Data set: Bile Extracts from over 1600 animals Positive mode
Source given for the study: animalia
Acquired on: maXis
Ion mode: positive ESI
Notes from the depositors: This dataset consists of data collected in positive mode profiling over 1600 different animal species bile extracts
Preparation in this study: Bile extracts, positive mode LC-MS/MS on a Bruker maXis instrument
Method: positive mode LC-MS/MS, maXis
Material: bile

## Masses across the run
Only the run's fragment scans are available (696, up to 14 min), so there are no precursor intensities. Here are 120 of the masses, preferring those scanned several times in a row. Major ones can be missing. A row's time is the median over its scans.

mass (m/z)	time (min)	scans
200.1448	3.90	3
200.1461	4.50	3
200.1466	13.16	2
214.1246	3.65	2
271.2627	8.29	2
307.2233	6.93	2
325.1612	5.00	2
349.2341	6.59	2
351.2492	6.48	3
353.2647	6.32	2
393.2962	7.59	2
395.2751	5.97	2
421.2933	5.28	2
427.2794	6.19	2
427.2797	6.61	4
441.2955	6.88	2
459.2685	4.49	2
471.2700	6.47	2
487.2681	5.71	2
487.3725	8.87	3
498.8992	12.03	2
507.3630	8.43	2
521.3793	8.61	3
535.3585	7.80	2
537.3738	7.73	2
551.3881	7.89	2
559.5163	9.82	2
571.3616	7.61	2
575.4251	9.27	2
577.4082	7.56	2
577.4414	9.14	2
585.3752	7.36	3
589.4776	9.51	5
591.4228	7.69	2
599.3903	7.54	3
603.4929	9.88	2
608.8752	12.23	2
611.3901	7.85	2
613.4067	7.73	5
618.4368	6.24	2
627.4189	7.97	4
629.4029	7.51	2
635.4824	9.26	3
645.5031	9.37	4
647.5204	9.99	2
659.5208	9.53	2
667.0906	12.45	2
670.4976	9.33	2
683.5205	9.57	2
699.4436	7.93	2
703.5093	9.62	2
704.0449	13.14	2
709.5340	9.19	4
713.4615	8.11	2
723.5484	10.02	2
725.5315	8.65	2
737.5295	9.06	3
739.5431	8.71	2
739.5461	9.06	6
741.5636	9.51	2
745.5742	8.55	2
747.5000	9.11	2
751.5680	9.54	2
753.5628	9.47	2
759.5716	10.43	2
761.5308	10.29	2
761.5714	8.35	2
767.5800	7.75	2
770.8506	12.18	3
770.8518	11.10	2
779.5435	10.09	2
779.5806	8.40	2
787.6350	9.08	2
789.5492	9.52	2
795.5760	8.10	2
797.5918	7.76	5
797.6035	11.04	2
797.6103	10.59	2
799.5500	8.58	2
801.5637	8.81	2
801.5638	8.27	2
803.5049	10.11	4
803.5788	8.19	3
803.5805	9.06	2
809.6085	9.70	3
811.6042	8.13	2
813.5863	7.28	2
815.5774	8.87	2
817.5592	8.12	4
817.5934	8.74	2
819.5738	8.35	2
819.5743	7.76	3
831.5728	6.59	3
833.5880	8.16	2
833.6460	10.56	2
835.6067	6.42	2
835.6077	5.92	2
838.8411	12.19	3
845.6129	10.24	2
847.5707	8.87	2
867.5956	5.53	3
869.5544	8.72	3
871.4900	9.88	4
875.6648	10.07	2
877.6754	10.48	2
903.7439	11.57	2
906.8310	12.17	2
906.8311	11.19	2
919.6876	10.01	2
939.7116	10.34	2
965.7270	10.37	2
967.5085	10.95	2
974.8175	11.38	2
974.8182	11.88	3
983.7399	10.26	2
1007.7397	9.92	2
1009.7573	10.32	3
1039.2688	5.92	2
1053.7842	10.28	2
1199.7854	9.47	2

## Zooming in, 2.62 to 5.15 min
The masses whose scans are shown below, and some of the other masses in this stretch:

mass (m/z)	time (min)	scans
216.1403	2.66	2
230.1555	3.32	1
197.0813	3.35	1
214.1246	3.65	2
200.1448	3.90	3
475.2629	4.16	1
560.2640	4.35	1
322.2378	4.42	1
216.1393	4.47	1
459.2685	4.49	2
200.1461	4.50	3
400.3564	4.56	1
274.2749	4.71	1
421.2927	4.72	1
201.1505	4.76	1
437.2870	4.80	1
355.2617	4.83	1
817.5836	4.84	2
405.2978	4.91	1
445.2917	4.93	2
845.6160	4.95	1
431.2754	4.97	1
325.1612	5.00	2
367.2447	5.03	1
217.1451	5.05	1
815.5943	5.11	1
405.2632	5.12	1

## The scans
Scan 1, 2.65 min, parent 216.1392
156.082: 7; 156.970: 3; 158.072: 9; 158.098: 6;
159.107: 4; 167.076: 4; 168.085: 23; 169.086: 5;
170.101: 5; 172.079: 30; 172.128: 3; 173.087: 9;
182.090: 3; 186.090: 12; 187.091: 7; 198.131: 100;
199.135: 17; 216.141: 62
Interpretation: Formula candidates: C11H22NOS+ 0.64. If right, neutral C11H21NOS, [M+H]+. Under C11H22NOS+: fragments: 198.131 C11H20NS+, 172.079 C8H14NOS+, 170.101 C9H16NS+, 168.085 C9H14NS+, 158.098 C8H16NS+.

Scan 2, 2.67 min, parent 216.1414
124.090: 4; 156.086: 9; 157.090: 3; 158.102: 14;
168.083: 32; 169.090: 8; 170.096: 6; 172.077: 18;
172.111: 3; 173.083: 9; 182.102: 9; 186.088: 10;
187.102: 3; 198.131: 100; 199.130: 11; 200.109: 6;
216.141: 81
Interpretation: Neutral losses: H2O to 198.131. Formula candidates: C11H22NOS+ 0.73. If right, neutral C11H21NOS, [M+H]+. Under C11H22NOS+: assigned ions: 200.109 C10H18NOS+, 198.131 C11H20NS+, 172.077 C8H14NOS+, 168.083 C9H14NS+.

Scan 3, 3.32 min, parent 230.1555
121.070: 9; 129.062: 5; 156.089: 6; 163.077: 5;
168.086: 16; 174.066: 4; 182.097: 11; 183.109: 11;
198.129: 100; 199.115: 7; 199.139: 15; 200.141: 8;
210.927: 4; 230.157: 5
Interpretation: C15H20NO+; most likely C15H19NO as [M+H]+. No structure assigned. A better scan would help confirm this. Confidence 0.73.
Peak formulas, by exact mass: m/z 200.141 C14H18N+ loss of CH2O; m/z 198.129 C14H16N+ loss of CH4O; m/z 182.097 C13H12N+

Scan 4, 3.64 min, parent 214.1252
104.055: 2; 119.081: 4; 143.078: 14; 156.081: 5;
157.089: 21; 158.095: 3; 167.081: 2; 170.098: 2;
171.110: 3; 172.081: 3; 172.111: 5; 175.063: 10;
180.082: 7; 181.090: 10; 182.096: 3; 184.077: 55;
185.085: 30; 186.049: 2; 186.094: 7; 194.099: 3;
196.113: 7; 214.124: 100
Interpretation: Neutral losses: C2H4 to 186.094.

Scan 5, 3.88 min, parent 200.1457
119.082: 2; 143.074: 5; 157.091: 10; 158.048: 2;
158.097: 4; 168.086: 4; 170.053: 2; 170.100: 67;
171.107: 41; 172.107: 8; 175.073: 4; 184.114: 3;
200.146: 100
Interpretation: Formula candidates: C11H22NS+ 0.65. If right, neutral C11H21NS, [M+H]+. Under C11H22NS+: peaks explained: 184.114 C10H18NS+, 170.100 C9H16NS+.

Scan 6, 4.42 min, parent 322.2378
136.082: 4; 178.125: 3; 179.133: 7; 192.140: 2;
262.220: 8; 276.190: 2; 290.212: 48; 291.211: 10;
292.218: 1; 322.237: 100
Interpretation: Tentative composition C19H32NO3+. A better scan would help confirm this. Confidence 0.78.
Peak formulas, by exact mass: m/z 322.237 C19H32NO3+ (precursor); m/z 290.212 C18H28NO2+ loss of CH4O

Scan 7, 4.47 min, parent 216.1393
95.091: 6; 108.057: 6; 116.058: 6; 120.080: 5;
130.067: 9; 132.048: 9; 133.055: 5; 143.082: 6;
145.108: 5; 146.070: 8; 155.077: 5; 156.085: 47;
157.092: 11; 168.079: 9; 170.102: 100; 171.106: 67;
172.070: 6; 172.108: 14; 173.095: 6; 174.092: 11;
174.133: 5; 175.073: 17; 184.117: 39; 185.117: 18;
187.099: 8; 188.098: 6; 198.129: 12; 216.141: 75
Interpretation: Neutral losses: H2O to 198.129, C3H6 to 174.092.

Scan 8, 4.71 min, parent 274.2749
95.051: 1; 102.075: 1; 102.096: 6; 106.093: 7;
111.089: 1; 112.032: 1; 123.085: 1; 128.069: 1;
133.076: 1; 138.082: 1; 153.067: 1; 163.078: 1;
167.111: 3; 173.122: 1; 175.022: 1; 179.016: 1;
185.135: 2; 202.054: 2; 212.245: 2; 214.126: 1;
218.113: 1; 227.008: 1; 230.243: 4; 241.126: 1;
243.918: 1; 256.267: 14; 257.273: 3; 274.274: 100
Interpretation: Tentative composition C16H36NO2+. A better scan would help confirm this.

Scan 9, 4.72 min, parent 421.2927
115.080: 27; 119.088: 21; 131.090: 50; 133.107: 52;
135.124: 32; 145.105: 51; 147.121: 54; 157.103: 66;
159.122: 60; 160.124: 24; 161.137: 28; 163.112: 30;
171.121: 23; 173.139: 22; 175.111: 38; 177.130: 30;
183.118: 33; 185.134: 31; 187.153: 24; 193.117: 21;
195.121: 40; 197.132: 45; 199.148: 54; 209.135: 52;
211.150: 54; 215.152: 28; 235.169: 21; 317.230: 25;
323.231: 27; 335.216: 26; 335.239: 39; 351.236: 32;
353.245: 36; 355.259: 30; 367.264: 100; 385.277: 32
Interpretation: Composition C25H41O5+; not identified further. Much of the strong signal is not assigned to this ion.

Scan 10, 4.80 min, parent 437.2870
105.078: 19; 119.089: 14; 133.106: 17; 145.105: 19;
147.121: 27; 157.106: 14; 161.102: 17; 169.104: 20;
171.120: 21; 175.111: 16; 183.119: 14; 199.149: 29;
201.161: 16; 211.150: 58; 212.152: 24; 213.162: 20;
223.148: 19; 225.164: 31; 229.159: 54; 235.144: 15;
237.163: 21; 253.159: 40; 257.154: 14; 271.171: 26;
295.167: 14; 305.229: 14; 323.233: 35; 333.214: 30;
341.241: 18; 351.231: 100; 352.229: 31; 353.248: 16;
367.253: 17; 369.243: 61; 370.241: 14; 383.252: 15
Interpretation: Tentative composition C25H41O6+. Much of the strong signal is not assigned to this ion.

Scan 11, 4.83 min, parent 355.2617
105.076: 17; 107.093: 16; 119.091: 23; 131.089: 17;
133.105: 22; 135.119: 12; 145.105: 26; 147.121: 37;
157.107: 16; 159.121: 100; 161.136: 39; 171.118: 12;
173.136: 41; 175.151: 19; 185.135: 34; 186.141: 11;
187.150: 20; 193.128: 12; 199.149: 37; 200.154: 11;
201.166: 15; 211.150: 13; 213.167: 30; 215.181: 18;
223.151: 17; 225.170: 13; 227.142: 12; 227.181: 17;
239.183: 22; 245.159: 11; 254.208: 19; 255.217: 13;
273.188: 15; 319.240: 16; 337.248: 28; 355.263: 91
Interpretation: Composition C24H35O2+; not identified further. Much of the strong signal is not assigned to this ion.

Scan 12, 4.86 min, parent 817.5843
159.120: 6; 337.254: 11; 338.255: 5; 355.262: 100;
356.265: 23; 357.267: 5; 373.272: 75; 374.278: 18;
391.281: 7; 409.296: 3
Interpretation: Composition C48H81O10+; not identified further. Confidence 1.00. Likely class: Steroids and steroid derivatives.
Peak formulas, by exact mass: m/z 391.281 C24H39O4+; m/z 373.272 C24H37O3+; m/z 355.262 C24H35O2+; m/z 337.254 C24H33O+

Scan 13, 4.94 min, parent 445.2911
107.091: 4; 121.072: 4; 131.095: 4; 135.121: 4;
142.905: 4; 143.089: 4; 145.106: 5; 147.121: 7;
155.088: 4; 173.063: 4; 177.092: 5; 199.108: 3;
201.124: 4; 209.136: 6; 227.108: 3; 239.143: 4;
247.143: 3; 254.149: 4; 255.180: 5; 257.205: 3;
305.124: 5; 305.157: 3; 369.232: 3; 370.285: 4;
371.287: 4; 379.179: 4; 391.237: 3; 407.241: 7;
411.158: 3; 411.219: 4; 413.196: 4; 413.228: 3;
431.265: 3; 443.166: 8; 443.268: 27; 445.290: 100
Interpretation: Tentative composition C27H41O5+. A better scan would help confirm this.

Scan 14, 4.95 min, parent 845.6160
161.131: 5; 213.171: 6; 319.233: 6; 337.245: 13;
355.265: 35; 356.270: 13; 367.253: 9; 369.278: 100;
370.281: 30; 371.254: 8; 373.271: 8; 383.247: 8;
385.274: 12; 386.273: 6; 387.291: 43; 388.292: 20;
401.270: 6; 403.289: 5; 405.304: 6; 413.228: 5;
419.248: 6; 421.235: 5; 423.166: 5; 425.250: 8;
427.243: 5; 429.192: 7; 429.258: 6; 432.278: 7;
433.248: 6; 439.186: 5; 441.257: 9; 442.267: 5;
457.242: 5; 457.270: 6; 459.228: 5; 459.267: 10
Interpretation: Tentative composition C50H85O10+. Confidence 0.58.
Peak formulas, by exact mass: m/z 459.267 C34H35O+; m/z 457.270 C31H37O3+; m/z 457.242 C23H37O9+; m/z 441.257 C34H33+; m/z 433.248 C32H33O+; m/z 429.258 C33H33+; m/z 429.192 C24H29O7+; m/z 423.166 C21H27O9+; m/z 421.235 C27H33O4+; m/z 401.270 C25H37O4+; m/z 387.291 C25H39O3+; m/z 385.274 C25H37O3+; m/z 373.271 C24H37O3+; m/z 371.254 C24H35O3+; m/z 369.278 C25H37O2+; m/z 355.265 C24H35O2+; m/z 161.131 C12H17+

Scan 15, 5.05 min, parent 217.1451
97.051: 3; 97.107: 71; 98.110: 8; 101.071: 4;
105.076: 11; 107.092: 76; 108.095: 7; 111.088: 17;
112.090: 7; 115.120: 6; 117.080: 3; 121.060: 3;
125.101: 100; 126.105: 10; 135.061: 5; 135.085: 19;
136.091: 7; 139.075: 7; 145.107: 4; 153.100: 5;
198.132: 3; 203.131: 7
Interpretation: Composition C11H21O4+; not identified further. A better scan would help confirm this. Much of the strong signal is not assigned to this ion.

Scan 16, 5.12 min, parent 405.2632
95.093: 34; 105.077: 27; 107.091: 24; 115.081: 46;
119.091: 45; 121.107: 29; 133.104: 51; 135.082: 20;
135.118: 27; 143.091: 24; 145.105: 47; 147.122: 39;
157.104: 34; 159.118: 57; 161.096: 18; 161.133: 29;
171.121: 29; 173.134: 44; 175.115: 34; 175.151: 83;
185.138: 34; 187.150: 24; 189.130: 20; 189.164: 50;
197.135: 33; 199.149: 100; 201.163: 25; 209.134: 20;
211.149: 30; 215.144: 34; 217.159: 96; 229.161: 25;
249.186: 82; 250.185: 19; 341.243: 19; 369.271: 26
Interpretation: Composition C24H37O5+; not identified further. Much of the strong signal is not assigned to this ion.

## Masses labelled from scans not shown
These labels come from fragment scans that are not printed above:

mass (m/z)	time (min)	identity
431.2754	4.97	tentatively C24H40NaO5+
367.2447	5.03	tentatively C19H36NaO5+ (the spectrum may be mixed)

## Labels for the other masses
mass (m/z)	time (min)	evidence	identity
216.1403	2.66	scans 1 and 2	not assigned
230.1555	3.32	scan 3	probably C15H19NO [M+H]+
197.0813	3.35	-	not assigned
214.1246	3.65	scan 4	not assigned
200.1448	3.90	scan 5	not assigned
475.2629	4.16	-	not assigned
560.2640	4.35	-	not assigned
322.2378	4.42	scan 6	tentatively C19H32NO3+
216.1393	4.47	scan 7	not assigned
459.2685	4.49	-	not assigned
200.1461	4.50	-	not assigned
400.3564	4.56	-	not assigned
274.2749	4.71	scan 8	tentatively C16H36NO2+
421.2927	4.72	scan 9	probably C25H41O5+ (the spectrum may be mixed)
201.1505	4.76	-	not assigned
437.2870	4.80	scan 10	tentatively C25H41O6+ (the spectrum may be mixed)
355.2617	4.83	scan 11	probably C24H35O2+ (the spectrum may be mixed)
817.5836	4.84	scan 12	C48H81O10+
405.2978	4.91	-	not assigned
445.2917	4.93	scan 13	tentatively C27H41O5+
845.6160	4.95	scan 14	tentatively C50H85O10+
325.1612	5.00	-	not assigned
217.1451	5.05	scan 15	probably C11H21O4+ (the spectrum may be mixed)
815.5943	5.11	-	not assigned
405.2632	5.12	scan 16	probably C24H37O5+ (the spectrum may be mixed)